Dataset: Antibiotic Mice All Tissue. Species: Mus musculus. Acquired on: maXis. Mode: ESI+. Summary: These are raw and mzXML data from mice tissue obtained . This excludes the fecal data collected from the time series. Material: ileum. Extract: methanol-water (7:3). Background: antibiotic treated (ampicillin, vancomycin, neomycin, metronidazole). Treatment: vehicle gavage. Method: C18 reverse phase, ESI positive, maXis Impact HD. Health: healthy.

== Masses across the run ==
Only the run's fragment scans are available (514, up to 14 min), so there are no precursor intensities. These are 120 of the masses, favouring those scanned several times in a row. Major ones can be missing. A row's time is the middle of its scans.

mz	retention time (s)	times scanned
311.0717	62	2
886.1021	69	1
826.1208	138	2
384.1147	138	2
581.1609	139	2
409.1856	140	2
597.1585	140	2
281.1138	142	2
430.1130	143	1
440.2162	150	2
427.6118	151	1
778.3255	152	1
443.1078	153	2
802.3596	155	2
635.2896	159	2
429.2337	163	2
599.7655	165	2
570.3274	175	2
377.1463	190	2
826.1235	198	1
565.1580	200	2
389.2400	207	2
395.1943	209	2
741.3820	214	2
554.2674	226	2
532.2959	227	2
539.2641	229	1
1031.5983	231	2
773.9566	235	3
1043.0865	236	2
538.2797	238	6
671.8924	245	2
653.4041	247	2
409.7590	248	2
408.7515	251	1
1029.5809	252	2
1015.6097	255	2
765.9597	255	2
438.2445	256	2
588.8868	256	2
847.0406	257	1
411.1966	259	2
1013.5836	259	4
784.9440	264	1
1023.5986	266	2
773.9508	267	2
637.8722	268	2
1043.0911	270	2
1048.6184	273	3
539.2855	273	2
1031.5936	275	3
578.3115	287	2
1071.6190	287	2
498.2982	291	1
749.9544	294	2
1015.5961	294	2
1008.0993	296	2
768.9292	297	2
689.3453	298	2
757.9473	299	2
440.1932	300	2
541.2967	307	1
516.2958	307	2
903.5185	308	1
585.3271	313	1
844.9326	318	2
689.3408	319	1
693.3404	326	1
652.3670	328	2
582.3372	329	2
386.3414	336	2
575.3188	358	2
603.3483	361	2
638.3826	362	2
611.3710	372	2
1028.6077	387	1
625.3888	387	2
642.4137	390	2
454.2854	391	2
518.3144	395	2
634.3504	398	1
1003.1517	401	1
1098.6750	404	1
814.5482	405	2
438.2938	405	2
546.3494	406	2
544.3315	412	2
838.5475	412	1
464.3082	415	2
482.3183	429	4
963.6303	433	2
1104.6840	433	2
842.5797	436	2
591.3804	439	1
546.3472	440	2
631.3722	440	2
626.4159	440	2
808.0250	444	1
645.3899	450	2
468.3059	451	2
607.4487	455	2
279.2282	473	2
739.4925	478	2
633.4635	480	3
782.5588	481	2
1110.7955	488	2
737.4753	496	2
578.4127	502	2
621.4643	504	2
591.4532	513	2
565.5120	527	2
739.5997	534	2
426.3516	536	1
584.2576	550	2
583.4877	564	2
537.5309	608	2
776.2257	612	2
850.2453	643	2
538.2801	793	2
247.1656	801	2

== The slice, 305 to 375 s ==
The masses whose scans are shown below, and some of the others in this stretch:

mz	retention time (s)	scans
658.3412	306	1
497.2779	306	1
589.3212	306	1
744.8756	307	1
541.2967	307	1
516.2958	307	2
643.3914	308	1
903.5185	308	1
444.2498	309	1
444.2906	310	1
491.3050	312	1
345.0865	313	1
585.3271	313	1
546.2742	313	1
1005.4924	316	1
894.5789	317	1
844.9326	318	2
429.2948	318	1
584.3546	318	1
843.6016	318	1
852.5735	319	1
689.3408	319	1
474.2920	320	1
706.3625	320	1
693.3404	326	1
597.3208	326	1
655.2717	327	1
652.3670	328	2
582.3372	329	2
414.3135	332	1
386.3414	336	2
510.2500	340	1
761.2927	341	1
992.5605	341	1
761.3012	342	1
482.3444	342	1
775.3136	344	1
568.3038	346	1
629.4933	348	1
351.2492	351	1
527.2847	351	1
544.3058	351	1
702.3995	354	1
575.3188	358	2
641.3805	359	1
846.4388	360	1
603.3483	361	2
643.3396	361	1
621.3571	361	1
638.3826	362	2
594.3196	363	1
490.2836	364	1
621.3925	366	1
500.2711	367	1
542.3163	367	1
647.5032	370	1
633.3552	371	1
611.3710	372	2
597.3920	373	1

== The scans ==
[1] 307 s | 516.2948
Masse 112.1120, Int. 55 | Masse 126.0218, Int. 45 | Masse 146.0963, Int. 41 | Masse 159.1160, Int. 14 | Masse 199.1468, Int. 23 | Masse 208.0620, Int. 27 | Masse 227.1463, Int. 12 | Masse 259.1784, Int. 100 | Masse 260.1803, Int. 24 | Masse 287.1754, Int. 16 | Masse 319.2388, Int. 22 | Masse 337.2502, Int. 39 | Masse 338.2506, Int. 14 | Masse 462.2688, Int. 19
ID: Likely formula C26H45NO7S ([M+H]+, ion C26H46NO7S+). Likely class: Steroids and steroid derivatives. This scan alone may not settle the call.
Annotated peaks:
- 462.2688: C26H40NO4S+ (3 H2O lost)
- 337.2502: C24H33O+
- 319.2388: C24H31+
- 227.1463: C13H23OS+
- 208.0620: C7H14NO4S+
- 199.1468: C15H19+
- 159.1160: C12H15+
- 146.0963: C10H12N+
- 126.0218: C2H8NO3S+
- 112.1120: C7H14N+
Chance of each structure for C26H45NO7S [M+H]+:
- CC(CCC(=O)NCCS(=O)(=O)O)C1CCC2C3(O)CCC4CC(O)CCC4(C)C3CC(O)C12C 0.08
- taurohyocholic acid, CC(CCC(=O)NCCS(=O)(=O)O)C1CCC2C3C(O)C(O)C4CC(O)CCC4(C)C3CCC12C 0.03
- other 0.89

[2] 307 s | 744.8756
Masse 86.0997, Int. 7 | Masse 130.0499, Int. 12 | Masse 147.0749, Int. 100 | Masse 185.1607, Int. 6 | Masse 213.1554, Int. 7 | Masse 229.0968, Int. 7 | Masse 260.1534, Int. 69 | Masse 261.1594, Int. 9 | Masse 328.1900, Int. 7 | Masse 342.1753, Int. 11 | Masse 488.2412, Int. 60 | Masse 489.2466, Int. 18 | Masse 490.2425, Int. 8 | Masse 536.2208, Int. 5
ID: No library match. No confident formula. Small ions: 147.0749 C5H11N2O3+, 130.0499 C5H8NO3+.

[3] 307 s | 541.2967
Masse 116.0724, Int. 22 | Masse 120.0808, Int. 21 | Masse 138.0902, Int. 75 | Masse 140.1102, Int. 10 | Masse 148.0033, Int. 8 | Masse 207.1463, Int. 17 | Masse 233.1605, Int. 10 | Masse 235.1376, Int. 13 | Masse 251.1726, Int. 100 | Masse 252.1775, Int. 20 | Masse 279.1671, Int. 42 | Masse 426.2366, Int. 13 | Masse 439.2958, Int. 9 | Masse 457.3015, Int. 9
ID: Best ion formula, uncertain: C29H41N4O6+.
Annotated peaks:
- 457.3015: C27H41N2O4+ (C2N2O2 lost)
- 439.2958: C27H39N2O3+
- 426.2366: C24H32N3O4+
- 233.1605: C9H21N4O3+
- 138.0902: C8H12NO+
- 120.0808: C8H10N+

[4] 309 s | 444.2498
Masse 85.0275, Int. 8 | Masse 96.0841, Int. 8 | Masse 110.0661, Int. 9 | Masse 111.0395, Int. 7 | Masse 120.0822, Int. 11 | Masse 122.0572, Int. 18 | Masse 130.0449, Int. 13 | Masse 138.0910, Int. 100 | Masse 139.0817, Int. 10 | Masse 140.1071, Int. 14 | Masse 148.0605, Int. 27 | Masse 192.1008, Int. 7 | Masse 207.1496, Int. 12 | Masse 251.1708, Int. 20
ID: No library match. No confident formula.

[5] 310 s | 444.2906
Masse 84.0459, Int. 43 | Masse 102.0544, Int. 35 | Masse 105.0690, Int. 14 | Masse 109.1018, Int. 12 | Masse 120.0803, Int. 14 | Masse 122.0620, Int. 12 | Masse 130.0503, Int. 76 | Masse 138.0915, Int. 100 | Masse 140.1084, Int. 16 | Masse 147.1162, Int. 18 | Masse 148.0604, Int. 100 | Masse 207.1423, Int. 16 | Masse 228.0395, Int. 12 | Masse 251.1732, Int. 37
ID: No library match. No confident formula. Small ions: 147.1162 C11H15+, 130.0503 C5H8NO3+, 120.0803 C8H10N+, 109.1018 C8H13+, 102.0544 C4H8NO2+.

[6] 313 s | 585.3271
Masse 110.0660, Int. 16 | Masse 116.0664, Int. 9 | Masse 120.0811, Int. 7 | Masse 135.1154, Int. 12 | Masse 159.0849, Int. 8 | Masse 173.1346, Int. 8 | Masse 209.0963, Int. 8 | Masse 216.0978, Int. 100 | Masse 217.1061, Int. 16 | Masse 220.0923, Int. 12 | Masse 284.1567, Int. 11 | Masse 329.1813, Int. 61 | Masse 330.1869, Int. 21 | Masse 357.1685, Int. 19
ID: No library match. No confident formula. Small ions: 120.0811 C8H10N+.

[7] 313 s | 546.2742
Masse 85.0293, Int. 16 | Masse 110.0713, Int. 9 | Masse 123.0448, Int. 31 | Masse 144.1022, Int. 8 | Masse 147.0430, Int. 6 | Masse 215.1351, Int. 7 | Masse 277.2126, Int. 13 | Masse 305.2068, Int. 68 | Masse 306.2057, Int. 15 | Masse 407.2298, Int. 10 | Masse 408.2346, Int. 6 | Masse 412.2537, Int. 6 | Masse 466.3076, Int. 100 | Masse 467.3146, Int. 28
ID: Likely formula C26H43NO9S ([M+H]+, ion C26H44NO9S+). Much of the strong signal is not assigned to this ion.

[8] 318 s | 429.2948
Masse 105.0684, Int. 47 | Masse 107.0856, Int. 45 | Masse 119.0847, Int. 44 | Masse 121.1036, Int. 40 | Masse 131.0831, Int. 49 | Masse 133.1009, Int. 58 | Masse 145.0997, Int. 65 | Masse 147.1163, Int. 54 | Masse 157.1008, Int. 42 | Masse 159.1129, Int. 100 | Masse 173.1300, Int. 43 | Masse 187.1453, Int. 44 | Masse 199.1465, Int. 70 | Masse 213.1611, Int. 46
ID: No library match. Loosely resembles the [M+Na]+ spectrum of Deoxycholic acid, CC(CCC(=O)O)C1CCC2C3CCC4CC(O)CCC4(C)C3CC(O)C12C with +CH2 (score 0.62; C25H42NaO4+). Tentative formulas, best first: C25H42NaO4+ 0.11. Small ions: 157.1008 C12H13+, 147.1163 C11H15+, 133.1009 C10H13+, 107.0856 C8H11+.

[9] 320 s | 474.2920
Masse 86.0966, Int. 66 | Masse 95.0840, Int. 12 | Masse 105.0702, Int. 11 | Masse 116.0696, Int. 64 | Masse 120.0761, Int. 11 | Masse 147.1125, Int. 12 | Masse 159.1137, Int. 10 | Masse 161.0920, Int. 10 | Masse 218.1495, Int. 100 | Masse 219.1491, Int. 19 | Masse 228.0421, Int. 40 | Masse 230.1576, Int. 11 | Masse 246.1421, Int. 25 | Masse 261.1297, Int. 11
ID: Likely formula C26H39N3O5 ([M+H]+, ion C26H40N3O5+). Likely class: Carboxylic acids and derivatives. This scan alone may not settle the call.
Annotated peaks:
- 228.0421: C13H8O4+•
- 219.1491: C13H19N2O+
- 218.1495: C9H20N3O3+
- 161.0920: C6H13N2O3+
- 159.1137: C7H15N2O2+
- 147.1125: C6H15N2O2+
- 120.0761: C3H10N3O2+
- 116.0696: C5H10NO2+
- 105.0702: C8H9+
- 86.0966: C5H12N+

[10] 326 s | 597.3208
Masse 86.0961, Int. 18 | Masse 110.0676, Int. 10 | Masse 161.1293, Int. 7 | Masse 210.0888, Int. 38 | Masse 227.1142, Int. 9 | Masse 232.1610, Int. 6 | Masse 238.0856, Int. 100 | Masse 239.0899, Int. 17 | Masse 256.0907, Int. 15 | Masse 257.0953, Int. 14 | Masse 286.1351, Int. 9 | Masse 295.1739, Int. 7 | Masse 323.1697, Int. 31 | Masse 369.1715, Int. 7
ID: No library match. No confident formula. Small ions: 86.0961 C5H12N+. Often a marker: 86.0961 (leucine or isoleucine immonium); isomers are possible.

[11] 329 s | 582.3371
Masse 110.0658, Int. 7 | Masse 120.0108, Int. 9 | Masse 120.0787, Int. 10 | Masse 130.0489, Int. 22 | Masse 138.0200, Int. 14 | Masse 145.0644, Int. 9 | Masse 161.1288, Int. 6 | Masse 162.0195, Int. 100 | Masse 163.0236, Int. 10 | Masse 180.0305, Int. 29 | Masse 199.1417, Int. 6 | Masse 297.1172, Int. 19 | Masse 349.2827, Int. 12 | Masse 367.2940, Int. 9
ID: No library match. No confident formula.

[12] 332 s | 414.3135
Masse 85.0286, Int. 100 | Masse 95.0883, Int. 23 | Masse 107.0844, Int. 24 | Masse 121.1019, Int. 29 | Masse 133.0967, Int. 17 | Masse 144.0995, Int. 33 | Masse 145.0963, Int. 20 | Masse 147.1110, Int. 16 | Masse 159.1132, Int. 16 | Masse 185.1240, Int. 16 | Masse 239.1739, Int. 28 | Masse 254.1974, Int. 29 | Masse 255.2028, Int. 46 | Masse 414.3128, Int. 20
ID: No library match. No confident formula. Small ions: 145.0963 C6H13N2O2+, 121.1019 C9H13+, 85.0286 C4H5O2+.

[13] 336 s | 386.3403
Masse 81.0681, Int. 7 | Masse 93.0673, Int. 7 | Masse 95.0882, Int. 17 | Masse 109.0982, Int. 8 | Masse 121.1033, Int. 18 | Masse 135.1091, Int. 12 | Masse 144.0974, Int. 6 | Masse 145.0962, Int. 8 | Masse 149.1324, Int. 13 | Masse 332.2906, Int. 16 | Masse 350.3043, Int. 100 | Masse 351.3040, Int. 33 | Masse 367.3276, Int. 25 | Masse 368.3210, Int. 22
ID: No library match. No confident formula. Losses from the precursor: H2O + NH3 to 351.3040. Small ions: 149.1324 C11H17+, 145.0962 C6H13N2O2+.

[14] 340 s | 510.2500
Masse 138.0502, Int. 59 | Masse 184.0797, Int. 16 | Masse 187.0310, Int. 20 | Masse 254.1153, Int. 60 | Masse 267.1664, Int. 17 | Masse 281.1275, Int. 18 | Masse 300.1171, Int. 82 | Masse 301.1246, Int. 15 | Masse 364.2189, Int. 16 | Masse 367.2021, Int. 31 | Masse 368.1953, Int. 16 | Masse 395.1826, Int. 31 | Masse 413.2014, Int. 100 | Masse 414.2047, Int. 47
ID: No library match. Tentative formulas, best first: C26H40NO7S+ 0.11.

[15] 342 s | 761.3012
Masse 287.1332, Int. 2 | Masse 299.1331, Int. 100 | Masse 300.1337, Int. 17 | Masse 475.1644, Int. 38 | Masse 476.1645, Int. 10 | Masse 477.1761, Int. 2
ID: Tentatively Bilirubin glucuronide, C=CC1=C(C)C(=Cc2[nH]c(Cc3[nH]c(C=C4NC(=O)C(C)=C4C=C)c(C)c3CCC(=O)O)c(CCC(=O)OC3OC(C(=O)O)C(O)C(O)C3O)c2C)NC1=O or a related isomer (C39H44N4O12, [M+H]+).
Annotated peaks:
- 476.1645: C22H26N3O9+
Chance of each structure for C39H44N4O12 [M+H]+:
- Bilirubin glucuronide, C=CC1=C(C)C(=Cc2[nH]c(Cc3[nH]c(C=C4NC(=O)C(C)=C4C=C)c(C)c3CCC(=O)O)c(CCC(=O)OC3OC(C(=O)O)C(O)C(O)C3O)c2C)NC1=O 0.23
- mono(glucosyluronic acid)bilirubin, C=CC1=C(C)C(=Cc2[nH]c(Cc3[nH]c(C=C4NC(=O)C(C)=C4C=C)c(C)c3CCC(=O)OC3OC(C(=O)O)C(O)C(O)C3O)c(CCC(=O)O)c2C)NC1=O 0.21
- C=CC1=C(C)C(=Cc2[nH]c(Cc3[nH]c(C=C4NC(=O)C(C)=C4C=C)c(C)c3CCC(=O)O)c(CCC(=O)OC3C(O)C(O)OC(C(=O)O)C3O)c2C)NC1=O 0.03
- C=CC1=C(C)C(=Cc2[nH]c(Cc3[nH]c(C=C4NC(=O)C(C)=C4C=C)c(C)c3CCC(=O)O)c(CCC(=O)OC3C(O)OC(C(=O)O)C(O)C3O)c2C)NC1=O 0.03
- other 0.50

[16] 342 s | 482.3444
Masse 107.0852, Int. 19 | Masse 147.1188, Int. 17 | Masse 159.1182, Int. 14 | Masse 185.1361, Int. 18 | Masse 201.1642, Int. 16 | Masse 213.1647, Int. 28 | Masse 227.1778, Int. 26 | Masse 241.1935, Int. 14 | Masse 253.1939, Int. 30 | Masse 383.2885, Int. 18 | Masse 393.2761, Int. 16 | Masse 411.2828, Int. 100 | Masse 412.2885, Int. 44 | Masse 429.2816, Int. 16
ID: Best ion formula, uncertain: C27H48NO6+. This scan alone may not settle the call. Much of the strong signal is not assigned to this ion.

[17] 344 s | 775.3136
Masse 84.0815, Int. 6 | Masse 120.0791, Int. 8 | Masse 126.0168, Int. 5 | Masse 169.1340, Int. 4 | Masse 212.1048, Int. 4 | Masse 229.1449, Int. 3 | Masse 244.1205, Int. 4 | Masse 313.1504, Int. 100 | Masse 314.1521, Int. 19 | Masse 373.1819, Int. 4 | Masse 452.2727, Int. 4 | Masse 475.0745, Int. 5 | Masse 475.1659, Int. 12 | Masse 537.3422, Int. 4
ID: Likely formula C40H46N4O12 ([M+H]+, ion C40H47N4O12+). Likely class: Tetrapyrroles and derivatives. This scan alone may not settle the call.
Annotated peaks:
- 452.2727: C23H38N3O6+
- 84.0815: C5H10N+

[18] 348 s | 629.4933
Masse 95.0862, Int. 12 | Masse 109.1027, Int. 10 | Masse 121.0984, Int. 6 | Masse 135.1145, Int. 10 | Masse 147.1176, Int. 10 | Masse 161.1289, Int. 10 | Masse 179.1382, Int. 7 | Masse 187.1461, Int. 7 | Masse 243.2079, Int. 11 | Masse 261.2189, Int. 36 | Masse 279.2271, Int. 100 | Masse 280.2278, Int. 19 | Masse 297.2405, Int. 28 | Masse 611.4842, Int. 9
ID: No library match. No confident formula. Small ions: 147.1176 C11H15+, 95.0862 C7H11+.

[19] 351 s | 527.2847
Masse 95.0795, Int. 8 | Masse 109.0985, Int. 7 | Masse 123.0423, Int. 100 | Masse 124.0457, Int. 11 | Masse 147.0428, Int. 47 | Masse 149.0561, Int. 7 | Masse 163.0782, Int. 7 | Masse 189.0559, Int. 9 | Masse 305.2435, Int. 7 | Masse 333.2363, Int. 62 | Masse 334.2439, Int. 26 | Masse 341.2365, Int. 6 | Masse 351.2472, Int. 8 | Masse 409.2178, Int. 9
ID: Best ion formula, uncertain: C27H43O10+. This spectrum alone may not be enough to confirm it. Much of the strong signal is not assigned to this ion.

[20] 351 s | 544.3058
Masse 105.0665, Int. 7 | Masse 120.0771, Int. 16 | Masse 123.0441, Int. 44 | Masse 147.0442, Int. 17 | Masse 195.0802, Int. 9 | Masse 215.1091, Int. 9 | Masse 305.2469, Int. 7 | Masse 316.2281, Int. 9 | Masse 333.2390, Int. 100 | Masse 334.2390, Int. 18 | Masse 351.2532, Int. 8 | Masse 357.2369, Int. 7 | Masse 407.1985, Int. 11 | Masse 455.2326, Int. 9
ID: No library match. No confident formula.

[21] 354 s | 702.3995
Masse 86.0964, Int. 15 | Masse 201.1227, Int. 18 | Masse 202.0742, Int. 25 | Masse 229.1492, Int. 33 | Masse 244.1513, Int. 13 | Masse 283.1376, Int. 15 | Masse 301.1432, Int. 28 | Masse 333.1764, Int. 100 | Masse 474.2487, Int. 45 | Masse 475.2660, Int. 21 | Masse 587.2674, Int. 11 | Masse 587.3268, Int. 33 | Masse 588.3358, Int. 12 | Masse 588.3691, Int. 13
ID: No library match. No confident formula. Small ions: 86.0964 C5H12N+. Often a marker: 86.0964 (leucine or isoleucine immonium); isomers are possible.

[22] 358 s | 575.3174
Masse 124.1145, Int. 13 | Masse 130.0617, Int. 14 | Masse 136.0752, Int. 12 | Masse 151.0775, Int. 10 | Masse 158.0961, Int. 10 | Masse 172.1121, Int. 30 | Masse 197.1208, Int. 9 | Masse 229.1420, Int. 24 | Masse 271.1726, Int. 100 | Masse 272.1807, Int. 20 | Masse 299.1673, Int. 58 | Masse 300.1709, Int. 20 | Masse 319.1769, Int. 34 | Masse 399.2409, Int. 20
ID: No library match. No confident formula. Small ions: 172.1121 C12H14N+, 158.0961 C11H12N+.

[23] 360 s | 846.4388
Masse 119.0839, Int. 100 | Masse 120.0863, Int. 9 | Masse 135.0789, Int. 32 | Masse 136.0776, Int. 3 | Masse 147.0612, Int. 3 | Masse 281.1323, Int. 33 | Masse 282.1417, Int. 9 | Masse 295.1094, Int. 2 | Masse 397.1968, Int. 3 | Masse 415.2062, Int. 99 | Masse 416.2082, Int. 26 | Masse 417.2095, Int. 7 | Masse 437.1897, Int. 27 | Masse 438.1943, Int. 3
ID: Best ion formula, uncertain: C48H64NO12+. This ion alone may not settle the call.
Annotated peaks:
- 437.1897: C33H25O+
- 415.2062: C31H27O+
- 281.1323: C22H17+
- 135.0789: C9H11O+

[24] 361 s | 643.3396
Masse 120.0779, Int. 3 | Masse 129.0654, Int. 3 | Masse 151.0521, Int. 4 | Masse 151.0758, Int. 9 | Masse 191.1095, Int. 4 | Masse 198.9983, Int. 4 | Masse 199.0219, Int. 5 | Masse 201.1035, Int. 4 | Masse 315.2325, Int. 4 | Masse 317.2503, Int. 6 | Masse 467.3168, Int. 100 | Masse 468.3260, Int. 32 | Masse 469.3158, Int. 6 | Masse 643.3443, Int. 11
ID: Best ion formula, uncertain: C34H52NaO10+. This scan alone may not settle the call.
Annotated peaks:
- 643.3443: precursor
- 151.0758: C9H11O2+

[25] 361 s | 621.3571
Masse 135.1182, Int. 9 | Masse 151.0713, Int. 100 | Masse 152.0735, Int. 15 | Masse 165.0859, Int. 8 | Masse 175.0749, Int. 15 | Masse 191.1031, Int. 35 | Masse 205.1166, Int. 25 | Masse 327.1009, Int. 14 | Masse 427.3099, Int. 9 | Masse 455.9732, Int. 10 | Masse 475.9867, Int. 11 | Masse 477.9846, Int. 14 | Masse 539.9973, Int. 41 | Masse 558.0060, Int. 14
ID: Best ion formula, uncertain: C34H53O10+. This scan alone may not settle the call. Much of the strong signal is not assigned to this ion.

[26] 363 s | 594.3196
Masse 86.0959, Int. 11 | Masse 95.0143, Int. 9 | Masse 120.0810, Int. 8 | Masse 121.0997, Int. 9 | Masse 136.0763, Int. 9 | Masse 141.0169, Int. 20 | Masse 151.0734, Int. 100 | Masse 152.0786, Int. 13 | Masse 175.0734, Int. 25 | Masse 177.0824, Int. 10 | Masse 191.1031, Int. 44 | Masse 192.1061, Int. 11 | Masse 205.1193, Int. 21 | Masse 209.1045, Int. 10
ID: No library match. No confident formula. Small ions: 136.0763 C8H10NO+, 120.0810 C8H10N+, 86.0959 C5H12N+.

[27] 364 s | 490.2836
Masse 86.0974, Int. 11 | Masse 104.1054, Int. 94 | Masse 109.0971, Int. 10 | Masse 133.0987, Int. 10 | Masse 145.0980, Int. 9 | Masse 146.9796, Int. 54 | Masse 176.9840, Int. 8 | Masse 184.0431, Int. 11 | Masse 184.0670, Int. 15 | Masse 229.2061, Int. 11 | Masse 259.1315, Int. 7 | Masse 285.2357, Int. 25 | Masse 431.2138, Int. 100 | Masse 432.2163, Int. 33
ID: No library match. No confident formula. Small ions: 86.0974 C5H12N+.

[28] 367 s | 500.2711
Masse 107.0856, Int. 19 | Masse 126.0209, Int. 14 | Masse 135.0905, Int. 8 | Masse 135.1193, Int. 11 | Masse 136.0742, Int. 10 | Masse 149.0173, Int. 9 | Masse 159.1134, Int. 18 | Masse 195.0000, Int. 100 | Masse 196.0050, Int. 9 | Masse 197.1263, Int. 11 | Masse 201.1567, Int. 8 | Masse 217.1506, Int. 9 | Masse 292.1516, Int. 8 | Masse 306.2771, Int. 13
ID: Best ion formula, uncertain: C23H44NNaO7P+. This scan alone may not settle the call.

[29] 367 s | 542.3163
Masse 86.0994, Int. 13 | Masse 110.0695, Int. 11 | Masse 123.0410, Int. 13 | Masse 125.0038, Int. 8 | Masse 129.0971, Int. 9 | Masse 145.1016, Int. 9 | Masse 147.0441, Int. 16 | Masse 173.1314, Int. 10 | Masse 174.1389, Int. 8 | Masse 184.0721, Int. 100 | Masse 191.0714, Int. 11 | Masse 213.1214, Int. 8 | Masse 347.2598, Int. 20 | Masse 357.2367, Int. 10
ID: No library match. No confident formula. Small ions: 145.1016 C11H13+.

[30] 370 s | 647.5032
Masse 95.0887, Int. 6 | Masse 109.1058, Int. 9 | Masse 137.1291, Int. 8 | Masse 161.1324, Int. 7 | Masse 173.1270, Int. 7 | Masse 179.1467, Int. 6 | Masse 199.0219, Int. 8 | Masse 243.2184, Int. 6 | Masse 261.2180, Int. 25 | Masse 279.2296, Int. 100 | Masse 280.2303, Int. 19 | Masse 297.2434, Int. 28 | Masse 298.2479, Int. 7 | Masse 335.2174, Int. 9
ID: Best ion formula, uncertain: C36H71O9+.
Annotated peaks:
- 297.2434: C18H33O3+
- 279.2296: C18H31O2+
- 199.0219: C8H7O6+
- 161.1324: C12H17+

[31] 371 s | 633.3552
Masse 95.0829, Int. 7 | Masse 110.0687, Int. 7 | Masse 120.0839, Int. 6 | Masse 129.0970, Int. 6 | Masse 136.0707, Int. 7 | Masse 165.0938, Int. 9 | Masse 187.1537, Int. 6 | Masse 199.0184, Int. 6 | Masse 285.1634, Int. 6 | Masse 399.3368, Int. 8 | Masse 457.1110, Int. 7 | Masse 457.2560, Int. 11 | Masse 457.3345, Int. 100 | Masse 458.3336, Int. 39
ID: Best ion formula, uncertain: C33H54NaO10+. This scan alone may not settle the call.

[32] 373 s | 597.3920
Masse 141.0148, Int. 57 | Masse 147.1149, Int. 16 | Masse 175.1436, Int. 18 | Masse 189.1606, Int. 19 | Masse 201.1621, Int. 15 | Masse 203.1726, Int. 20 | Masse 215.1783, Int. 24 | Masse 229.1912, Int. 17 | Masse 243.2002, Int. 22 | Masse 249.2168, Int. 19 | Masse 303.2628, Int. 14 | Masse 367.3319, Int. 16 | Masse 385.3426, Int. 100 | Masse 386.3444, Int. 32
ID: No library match. No confident formula.

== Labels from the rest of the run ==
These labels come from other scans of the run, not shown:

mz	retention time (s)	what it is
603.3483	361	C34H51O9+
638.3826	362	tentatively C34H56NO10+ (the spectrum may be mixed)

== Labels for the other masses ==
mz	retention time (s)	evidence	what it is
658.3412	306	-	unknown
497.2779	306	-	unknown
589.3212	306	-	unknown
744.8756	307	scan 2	unknown
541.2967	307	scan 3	tentatively C29H41N4O6+
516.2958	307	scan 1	probably C26H45NO7S [M+H]+
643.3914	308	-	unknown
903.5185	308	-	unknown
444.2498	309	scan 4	unknown
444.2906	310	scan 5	unknown
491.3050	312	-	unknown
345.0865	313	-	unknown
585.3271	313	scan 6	unknown
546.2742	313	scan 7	probably C26H43NO9S [M+H]+ (the spectrum may be mixed)
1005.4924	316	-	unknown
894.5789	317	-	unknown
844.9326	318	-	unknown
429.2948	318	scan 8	unknown
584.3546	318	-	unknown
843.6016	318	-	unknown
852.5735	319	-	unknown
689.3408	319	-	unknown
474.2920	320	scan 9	probably C26H39N3O5 [M+H]+
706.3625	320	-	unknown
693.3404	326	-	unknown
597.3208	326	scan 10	unknown
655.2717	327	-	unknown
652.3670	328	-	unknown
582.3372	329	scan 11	unknown
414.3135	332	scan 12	unknown
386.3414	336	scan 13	unknown
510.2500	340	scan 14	unknown
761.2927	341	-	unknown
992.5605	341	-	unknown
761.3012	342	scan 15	tentatively Bilirubin glucuronide or an isomer, C39H44N4O12 [M+H]+
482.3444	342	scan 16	tentatively C27H48NO6+ (the spectrum may be mixed)
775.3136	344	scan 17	probably C40H46N4O12 [M+H]+
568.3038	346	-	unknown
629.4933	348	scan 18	unknown
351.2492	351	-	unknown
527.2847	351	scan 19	tentatively C27H43O10+ (the spectrum may be mixed)
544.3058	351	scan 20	unknown
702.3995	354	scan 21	unknown
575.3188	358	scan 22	unknown
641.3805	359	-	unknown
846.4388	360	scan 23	tentatively C48H64NO12+
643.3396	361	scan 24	tentatively C34H52NaO10+
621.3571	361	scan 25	tentatively C34H53O10+ (the spectrum may be mixed)
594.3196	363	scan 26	unknown
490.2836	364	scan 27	unknown
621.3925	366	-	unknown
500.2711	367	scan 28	tentatively C23H44NNaO7P+
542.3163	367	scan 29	unknown
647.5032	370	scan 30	tentatively C36H71O9+
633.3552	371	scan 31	tentatively C33H54NaO10+
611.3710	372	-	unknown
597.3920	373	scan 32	unknown